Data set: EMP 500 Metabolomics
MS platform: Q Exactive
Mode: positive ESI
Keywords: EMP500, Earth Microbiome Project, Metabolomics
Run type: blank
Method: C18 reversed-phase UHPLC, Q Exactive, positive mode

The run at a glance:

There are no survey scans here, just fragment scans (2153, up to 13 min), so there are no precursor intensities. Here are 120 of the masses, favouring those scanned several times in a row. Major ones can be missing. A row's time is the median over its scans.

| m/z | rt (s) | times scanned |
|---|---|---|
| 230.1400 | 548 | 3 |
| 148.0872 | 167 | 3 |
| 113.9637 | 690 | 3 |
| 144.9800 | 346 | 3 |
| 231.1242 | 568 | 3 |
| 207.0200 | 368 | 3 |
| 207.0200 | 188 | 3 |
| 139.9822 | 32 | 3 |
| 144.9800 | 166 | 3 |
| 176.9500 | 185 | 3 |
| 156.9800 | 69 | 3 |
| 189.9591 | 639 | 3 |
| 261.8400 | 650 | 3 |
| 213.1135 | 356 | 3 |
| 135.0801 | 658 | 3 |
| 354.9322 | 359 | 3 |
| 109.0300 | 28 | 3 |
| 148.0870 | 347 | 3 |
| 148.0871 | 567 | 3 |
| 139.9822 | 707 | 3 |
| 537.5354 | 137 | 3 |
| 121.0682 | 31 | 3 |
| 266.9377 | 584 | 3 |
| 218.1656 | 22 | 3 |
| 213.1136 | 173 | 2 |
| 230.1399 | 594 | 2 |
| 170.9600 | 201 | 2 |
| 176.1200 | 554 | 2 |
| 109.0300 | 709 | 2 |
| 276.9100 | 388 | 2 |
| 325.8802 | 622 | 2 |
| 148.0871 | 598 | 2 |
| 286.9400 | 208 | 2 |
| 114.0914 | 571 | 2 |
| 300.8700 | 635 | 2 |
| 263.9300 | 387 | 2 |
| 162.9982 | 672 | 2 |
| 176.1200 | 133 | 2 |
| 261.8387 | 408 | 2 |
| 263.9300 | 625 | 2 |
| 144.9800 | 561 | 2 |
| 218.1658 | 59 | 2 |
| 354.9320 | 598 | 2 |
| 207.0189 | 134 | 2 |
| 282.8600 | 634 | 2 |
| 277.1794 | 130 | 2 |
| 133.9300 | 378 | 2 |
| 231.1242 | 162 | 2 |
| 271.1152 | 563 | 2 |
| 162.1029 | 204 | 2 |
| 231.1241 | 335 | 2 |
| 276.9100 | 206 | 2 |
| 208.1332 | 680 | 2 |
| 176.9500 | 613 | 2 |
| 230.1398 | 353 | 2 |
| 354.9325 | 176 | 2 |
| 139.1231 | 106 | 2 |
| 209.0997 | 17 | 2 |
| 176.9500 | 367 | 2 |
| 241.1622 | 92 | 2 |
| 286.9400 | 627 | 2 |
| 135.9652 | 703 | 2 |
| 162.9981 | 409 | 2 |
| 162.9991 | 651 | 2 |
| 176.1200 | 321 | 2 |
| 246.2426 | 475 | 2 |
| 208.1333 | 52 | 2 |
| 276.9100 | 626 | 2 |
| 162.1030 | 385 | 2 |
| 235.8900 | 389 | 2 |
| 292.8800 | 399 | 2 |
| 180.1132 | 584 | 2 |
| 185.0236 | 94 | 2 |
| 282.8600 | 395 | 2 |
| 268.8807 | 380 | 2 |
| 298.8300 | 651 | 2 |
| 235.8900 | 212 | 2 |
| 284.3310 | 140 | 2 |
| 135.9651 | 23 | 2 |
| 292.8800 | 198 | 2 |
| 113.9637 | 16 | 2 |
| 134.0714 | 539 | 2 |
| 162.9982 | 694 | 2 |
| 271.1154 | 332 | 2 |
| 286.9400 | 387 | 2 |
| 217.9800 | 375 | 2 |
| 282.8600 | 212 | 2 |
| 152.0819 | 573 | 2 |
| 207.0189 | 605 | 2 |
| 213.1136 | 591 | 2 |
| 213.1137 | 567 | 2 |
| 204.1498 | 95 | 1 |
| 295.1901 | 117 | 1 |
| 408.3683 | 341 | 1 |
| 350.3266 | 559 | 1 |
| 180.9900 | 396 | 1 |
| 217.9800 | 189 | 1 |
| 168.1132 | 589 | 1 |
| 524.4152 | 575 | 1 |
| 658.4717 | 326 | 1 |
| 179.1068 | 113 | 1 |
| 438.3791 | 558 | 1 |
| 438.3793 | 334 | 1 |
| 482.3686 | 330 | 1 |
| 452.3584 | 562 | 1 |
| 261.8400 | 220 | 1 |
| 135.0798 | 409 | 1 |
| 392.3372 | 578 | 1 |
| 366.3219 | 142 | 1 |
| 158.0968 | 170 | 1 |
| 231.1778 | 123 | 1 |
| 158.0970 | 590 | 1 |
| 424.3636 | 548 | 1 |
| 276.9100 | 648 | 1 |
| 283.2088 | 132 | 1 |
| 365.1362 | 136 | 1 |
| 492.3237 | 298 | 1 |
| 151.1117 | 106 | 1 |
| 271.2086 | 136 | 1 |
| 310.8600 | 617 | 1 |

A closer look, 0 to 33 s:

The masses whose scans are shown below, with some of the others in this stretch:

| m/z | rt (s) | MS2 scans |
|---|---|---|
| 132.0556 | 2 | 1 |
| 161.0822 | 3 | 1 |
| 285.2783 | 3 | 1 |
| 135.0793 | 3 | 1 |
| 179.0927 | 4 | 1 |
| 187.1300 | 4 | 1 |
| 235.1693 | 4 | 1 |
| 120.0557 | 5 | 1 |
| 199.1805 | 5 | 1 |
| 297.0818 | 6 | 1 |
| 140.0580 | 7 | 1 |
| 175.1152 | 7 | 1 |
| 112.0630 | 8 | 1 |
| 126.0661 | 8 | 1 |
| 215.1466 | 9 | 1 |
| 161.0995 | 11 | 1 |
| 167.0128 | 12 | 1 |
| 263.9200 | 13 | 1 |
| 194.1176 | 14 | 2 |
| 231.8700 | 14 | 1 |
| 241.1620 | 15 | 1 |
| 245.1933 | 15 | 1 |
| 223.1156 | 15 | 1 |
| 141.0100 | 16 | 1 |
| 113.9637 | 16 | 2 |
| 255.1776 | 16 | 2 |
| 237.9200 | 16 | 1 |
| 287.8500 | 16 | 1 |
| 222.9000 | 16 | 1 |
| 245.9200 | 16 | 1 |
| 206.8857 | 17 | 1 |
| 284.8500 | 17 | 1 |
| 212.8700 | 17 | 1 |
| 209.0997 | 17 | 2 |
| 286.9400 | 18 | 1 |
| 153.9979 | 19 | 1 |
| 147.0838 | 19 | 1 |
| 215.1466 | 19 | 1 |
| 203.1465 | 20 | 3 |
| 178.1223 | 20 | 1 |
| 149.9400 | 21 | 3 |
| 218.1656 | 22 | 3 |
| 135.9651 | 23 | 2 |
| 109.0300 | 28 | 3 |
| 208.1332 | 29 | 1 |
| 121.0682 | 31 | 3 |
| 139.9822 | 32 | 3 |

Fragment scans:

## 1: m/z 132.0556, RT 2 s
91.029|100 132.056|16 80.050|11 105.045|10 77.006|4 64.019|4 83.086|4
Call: Ion formula C7H6N3+; adduct and structure open.
Fragment ions:
- 64.019 = C4H2N+ (loss of C3H4N2)
- 91.029 = C5H3N2+ (loss of C2H3N)
- 105.045 = C6H5N2+ (loss of HCN)
- 132.056 = C7H6N3+ precursor

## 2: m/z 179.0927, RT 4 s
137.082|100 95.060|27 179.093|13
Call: Ion formula C8H11N4O+; adduct and structure open.
Fragment ions:
- 95.060 = C5H7N2+ (loss of C3H4N2O)
- 137.082 = C6H9N4+ (loss of C2H2O)
- 179.093 = C8H11N4O+ precursor

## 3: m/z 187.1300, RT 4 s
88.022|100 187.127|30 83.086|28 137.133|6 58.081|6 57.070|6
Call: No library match. Formula: undetermined.

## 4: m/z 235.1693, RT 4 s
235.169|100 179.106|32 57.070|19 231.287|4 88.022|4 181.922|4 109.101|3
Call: [M+H]+ of C15H22O2, probably 3,5-Ditert-butyl-4-hydroxybenzaldehyde, CC(C)(C)c1cc(C=O)cc(C(C)(C)C)c1O.
Fragment ions:
- 57.070 = C4H9+
- 109.101 = C8H13+
- 179.106 = C11H15O2+ (loss of C4H8)
- 235.169 = C15H23O2+ precursor
Chance of each structure for C15H22O2 [M+H]+:
- 3,5-Ditert-butyl-4-hydroxybenzaldehyde, CC(C)(C)c1cc(C=O)cc(C(C)(C)C)c1O (79%)
- 3,5-Di-tert-butylsalicylaldehyde, CC(C)(C)c1cc(C=O)c(O)c(C(C)(C)C)c1 (9%)
- not listed (12%)

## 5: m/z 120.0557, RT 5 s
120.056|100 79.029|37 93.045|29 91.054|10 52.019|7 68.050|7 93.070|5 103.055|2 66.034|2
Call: Ion formula C6H6N3+; adduct and structure open.
Fragment ions:
- 52.019 = C3H2N+ (loss of C3H4N2)
- 66.034 = C4H4N+ (loss of C2H2N2)
- 79.029 = C4H3N2+ (loss of C2H3N)
- 93.045 = C5H5N2+ (loss of HCN)
- 120.056 = C6H6N3+ precursor

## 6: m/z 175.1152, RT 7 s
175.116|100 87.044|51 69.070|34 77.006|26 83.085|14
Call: Likely formula C9H18OS ([M+H]+, ion C9H19OS+).
Fragment ions:
- 69.070 = C5H9+
- 77.006 = C2H5OS+ (loss of C7H14)
- 83.085 = C6H11+ (loss of C3H8OS)
- 175.116 = C9H19OS+ precursor
Chance of each structure for C9H18OS [M+H]+:
- 1-ethenylsulfinylheptane, C=CS(=O)CCCCCCC (8%)
- 3-butylthiane 1-oxide, CCCCC1CCCS(=O)C1 (5%)
- not listed (87%)

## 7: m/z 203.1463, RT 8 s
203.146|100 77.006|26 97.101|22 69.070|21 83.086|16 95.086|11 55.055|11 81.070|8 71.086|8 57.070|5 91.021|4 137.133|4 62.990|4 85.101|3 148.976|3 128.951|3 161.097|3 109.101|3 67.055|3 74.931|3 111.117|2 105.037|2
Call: Likely formula C11H22OS ([M+H]+, ion C11H23OS+).
Fragment ions:
- 55.055 = C4H7+
- 57.070 = C4H9+
- 62.990 = CH3OS+
- 67.055 = C5H7+
- 69.070 = C5H9+
- 71.086 = C5H11+
- 77.006 = C2H5OS+
- 81.070 = C6H9+
- 83.086 = C6H11+
- 85.101 = C6H13+
- 91.021 = C3H7OS+
- 95.086 = C7H11+
- 97.101 = C7H13+
- 105.037 = C4H9OS+ (loss of C7H14)
- 109.101 = C8H13+
- 111.117 = C8H15+ (loss of C3H8OS)
- 137.133 = C10H17+
- 203.146 = C11H23OS+ precursor

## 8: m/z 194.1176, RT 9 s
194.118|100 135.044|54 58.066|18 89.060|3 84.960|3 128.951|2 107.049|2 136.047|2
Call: [M]+ of C11H16NO2; best candidate, uncertain: (4-carboxyphenyl)methyl-trimethylazanium, C[N+](C)(C)Cc1ccc(C(=O)O)cc1.
Fragment ions:
- 58.066 = C3H8N+
- 107.049 = C7H7O+ (loss of C4H9NO)
- 135.044 = C8H7O2+ (loss of C3H9N)
- 194.118 = C11H16NO2+ precursor
Chance of each structure for C11H16NO2 [M]+:
- (4-carboxyphenyl)methyl-trimethylazanium, C[N+](C)(C)Cc1ccc(C(=O)O)cc1 (57%)
- (3-carboxyphenyl)methyl-trimethylazanium, C[N+](C)(C)Cc1cccc(C(=O)O)c1 (6%)
- not listed (37%)

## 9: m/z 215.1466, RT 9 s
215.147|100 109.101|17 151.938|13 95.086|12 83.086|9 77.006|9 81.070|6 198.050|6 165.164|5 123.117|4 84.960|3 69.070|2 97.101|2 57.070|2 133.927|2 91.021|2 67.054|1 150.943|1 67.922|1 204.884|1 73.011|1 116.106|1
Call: Best ion formula, uncertain: C12H23OS+.
Fragment ions:
- 57.070 = C4H9+
- 67.054 = C5H7+
- 69.070 = C5H9+
- 73.011 = C3H5S+
- 77.006 = C2H5OS+
- 81.070 = C6H9+
- 83.086 = C6H11+
- 91.021 = C3H7OS+
- 95.086 = C7H11+
- 97.101 = C7H13+
- 109.101 = C8H13+
- 123.117 = C9H15+ (loss of C3H8OS)
- 165.164 = C12H21+ (loss of H2OS)
- 215.147 = C12H23OS+ precursor

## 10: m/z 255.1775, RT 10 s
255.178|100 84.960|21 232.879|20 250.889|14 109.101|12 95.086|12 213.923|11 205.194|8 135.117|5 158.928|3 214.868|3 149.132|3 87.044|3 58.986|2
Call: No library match. Formula: undetermined. Fragments with one fitting formula: 149.132 C11H17+, 135.117 C10H15+, 109.101 C8H13+, 95.086 C7H11+.

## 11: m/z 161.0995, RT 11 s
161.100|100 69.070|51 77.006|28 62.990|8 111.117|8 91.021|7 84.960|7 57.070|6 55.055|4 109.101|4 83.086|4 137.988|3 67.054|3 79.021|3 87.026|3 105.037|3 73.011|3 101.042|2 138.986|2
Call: Likely formula C8H16OS ([M+H]+, ion C8H17OS+).
Fragment ions:
- 55.055 = C4H7+
- 57.070 = C4H9+
- 62.990 = CH3OS+ (loss of C7H14)
- 67.054 = C5H7+
- 69.070 = C5H9+ (loss of C3H8OS)
- 73.011 = C3H5S+ (loss of C5H12O)
- 77.006 = C2H5OS+ (loss of C6H12)
- 79.021 = C2H7OS+ (loss of C6H10)
- 83.086 = C6H11+ (loss of C2H6OS)
- 87.026 = C4H7S+ (loss of C4H10O)
- 91.021 = C3H7OS+ (loss of C5H10)
- 101.042 = C5H9S+ (loss of C3H8O)
- 105.037 = C4H9OS+ (loss of C4H8)
- 109.101 = C8H13+
- 111.117 = C8H15+ (loss of H2OS)
- 161.100 = C8H17OS+ precursor
Chance of each structure for C8H16OS [M+H]+:
- 1-sulfinyloctane, CCCCCCCC=S=O (14%)
- 3-butyl-1-oxido-2,3,4,5-tetrahydrothiophen-1-ium, CCCCC1CC[S+]([O-])C1 (4%)
- 2,4,6-trimethylthiane 1-oxide, CC1CC(C)S(=O)C(C)C1 (4%)
- not listed (78%)

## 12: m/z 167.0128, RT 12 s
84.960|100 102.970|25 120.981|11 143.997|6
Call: Likely calcium adduct ion: CaC5H7N2O2+.

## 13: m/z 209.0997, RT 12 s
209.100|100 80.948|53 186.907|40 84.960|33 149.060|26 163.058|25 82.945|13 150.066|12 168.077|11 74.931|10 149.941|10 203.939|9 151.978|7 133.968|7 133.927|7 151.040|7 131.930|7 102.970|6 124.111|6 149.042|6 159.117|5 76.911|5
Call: Best ion formula, uncertain: C12H17OS+. The call may need more than this one scan. Some main peaks are unassigned, so the spectrum may be mixed.

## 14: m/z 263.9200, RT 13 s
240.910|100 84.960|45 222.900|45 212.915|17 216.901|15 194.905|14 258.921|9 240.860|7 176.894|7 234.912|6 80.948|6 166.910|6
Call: Reads as inorganic or metal-containing ion.

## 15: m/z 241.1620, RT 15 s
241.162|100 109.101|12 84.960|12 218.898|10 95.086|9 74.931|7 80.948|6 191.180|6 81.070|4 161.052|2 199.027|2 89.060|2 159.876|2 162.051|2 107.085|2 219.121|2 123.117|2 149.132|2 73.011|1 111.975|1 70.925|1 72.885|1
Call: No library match. Formula: undetermined. Fragments with one fitting formula: 123.117 C9H15+, 109.101 C8H13+, 107.085 C8H11+, 95.086 C7H11+, 81.070 C6H9+.

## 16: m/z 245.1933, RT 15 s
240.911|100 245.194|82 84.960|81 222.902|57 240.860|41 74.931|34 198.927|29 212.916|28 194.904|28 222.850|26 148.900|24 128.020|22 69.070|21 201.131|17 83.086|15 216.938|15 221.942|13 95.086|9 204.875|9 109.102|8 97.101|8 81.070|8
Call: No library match. Formula: undetermined. Fragments with one fitting formula: 97.101 C7H13+, 83.086 C6H11+, 69.070 C5H9+.

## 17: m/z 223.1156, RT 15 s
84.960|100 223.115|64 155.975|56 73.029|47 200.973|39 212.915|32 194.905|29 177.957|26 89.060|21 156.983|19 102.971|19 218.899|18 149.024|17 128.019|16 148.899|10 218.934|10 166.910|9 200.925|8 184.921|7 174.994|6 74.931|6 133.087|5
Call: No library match. Formula: undetermined.

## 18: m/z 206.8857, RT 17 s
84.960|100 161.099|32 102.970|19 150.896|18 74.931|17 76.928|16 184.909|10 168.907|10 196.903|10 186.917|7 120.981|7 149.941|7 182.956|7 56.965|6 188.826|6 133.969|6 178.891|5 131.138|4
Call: Reads as inorganic or metal-containing ion.

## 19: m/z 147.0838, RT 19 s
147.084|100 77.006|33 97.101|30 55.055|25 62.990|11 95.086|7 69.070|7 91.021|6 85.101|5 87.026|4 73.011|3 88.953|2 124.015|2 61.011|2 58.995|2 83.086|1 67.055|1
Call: Likely formula C7H14OS ([M+H]+, ion C7H15OS+).
Fragment ions:
- 55.055 = C4H7+ (loss of C3H8OS)
- 58.995 = C2H3S+ (loss of C5H12O)
- 61.011 = C2H5S+ (loss of C5H10O)
- 62.990 = CH3OS+ (loss of C6H12)
- 67.055 = C5H7+
- 69.070 = C5H9+ (loss of C2H6OS)
- 73.011 = C3H5S+ (loss of C4H10O)
- 77.006 = C2H5OS+ (loss of C5H10)
- 83.086 = C6H11+ (loss of CH4OS)
- 85.101 = C6H13+ (loss of CH2OS)
- 87.026 = C4H7S+ (loss of C3H8O)
- 91.021 = C3H7OS+ (loss of C4H8)
- 95.086 = C7H11+
- 97.101 = C7H13+ (loss of H2OS)
- 147.084 = C7H15OS+ precursor

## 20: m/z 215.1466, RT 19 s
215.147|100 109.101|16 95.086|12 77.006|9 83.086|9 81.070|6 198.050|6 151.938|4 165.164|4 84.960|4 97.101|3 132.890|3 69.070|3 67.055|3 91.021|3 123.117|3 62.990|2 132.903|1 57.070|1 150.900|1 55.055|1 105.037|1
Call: Best ion formula, uncertain: C12H23OS+. The call may need more than this one scan.
Fragment ions:
- 55.055 = C4H7+
- 57.070 = C4H9+
- 62.990 = CH3OS+
- 67.055 = C5H7+
- 69.070 = C5H9+
- 77.006 = C2H5OS+
- 81.070 = C6H9+
- 83.086 = C6H11+
- 91.021 = C3H7OS+
- 95.086 = C7H11+
- 97.101 = C7H13+
- 105.037 = C4H9OS+
- 109.101 = C8H13+
- 123.117 = C9H15+ (loss of C3H8OS)
- 165.164 = C12H21+ (loss of H2OS)
- 215.147 = C12H23OS+ precursor

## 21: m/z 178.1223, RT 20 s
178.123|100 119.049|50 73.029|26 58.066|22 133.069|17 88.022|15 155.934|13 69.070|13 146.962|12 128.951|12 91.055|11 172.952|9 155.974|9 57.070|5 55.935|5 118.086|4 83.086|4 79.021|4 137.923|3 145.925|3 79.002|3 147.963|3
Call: Ion formula C11H16NO+; adduct and structure open.

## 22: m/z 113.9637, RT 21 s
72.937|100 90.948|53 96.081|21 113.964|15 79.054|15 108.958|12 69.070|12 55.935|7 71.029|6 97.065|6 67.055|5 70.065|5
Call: Likely iron adduct ion: FeC2H4NO+. This scan alone may not settle the call.

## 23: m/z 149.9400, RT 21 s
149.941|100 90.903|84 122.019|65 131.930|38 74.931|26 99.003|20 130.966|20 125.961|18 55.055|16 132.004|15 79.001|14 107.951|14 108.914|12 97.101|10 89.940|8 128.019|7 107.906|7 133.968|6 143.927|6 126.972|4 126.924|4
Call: Reads as inorganic or metal-containing ion.

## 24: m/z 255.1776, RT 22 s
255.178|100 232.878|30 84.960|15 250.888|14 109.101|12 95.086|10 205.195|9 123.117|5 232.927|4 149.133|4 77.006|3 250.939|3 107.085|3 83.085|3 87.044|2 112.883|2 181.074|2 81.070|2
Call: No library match. Formula: undetermined. Fragments with one fitting formula: 149.133 C11H17+, 123.117 C9H15+, 109.101 C8H13+, 107.085 C8H11+, 95.086 C7H11+, 83.085 C6H11+, 81.070 C6H9+.

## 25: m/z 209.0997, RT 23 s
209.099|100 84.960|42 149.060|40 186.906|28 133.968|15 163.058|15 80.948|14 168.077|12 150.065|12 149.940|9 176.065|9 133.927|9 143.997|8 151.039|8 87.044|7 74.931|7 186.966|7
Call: Best ion formula, uncertain: C12H17OS+. The call may need more than this one scan.

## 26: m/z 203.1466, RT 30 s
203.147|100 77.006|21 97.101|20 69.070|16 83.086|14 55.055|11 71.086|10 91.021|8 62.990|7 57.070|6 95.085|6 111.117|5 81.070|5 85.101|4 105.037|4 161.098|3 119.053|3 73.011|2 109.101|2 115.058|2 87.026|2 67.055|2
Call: Likely formula C11H22OS ([M+H]+, ion C11H23OS+).
Fragment ions:
- 55.055 = C4H7+
- 57.070 = C4H9+
- 62.990 = CH3OS+
- 67.055 = C5H7+
- 69.070 = C5H9+
- 71.086 = C5H11+
- 73.011 = C3H5S+
- 77.006 = C2H5OS+
- 81.070 = C6H9+
- 83.086 = C6H11+
- 85.101 = C6H13+
- 87.026 = C4H7S+
- 91.021 = C3H7OS+
- 95.085 = C7H11+
- 97.101 = C7H13+
- 105.037 = C4H9OS+ (loss of C7H14)
- 109.101 = C8H13+
- 111.117 = C8H15+ (loss of C3H8OS)
- 115.058 = C6H11S+ (loss of C5H12O)
- 119.053 = C5H11OS+ (loss of C6H12)
- 203.147 = C11H23OS+ precursor

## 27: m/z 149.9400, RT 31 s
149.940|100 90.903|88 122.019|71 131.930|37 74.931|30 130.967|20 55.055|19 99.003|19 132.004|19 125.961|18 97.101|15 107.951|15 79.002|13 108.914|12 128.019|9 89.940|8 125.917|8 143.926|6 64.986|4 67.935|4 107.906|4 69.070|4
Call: Reads as inorganic or metal-containing ion.

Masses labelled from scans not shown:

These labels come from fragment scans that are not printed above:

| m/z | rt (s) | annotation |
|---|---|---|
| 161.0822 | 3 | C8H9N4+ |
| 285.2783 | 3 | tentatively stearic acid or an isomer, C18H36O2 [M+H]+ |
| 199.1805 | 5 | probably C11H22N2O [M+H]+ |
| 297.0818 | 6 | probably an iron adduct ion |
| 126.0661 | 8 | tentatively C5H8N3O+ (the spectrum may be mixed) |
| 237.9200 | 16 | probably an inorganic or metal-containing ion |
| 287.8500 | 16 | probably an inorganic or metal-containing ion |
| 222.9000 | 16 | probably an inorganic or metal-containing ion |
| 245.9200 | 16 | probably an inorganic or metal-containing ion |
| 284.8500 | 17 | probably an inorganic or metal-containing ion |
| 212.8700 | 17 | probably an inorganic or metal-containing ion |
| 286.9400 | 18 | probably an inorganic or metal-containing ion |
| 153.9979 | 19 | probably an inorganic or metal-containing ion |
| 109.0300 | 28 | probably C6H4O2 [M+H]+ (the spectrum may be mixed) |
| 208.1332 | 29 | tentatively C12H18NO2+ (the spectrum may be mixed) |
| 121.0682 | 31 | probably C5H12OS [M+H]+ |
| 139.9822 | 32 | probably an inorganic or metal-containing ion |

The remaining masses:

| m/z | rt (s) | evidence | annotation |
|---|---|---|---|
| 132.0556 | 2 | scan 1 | C7H6N3+ |
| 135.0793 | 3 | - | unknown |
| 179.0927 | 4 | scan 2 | C8H11N4O+ |
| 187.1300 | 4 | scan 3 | unknown |
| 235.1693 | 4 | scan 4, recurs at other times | likely 3,5-Ditert-butyl-4-hydroxybenzaldehyde, C15H22O2 [M+H]+, usually a lab contaminant (perhaps background, or a peak's tail) |
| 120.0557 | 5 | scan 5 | C6H6N3+ |
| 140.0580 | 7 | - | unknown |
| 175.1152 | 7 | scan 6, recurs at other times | probably C9H18OS [M+H]+ (perhaps background, or a peak's tail) |
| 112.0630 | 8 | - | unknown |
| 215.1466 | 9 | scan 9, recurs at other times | tentatively C12H23OS+ (perhaps background, or a peak's tail) |
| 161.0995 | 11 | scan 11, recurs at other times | probably C8H16OS [M+H]+ (perhaps background, or a peak's tail) |
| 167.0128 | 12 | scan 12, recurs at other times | probably a calcium adduct ion (perhaps background, or a peak's tail) |
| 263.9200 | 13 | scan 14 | probably an inorganic or metal-containing ion |
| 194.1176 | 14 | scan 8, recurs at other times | tentatively (4-carboxyphenyl)methyl-trimethylazanium, C11H16NO2 [M]+, usually a lab contaminant (perhaps background, or a peak's tail) |
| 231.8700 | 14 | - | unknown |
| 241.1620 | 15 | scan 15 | unknown |
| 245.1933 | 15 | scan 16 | unknown |
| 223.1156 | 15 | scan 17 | unknown |
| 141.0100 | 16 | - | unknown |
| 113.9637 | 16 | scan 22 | probably an iron adduct ion |
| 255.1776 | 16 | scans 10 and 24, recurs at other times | unknown (perhaps background, or a peak's tail) |
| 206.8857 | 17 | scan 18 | probably an inorganic or metal-containing ion |
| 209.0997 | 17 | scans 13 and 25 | tentatively C12H17OS+ (the spectrum may be mixed) |
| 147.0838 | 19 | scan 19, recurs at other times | probably C7H14OS [M+H]+ (perhaps background, or a peak's tail) |
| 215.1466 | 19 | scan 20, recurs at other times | tentatively C12H23OS+ (perhaps background, or a peak's tail) |
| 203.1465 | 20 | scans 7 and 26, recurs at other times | probably C11H22OS [M+H]+ (perhaps background, or a peak's tail) |
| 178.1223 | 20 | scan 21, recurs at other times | probably C11H16NO+ (perhaps background, or a peak's tail) |
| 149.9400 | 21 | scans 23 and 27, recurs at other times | probably an inorganic or metal-containing ion (perhaps background, or a peak's tail) |
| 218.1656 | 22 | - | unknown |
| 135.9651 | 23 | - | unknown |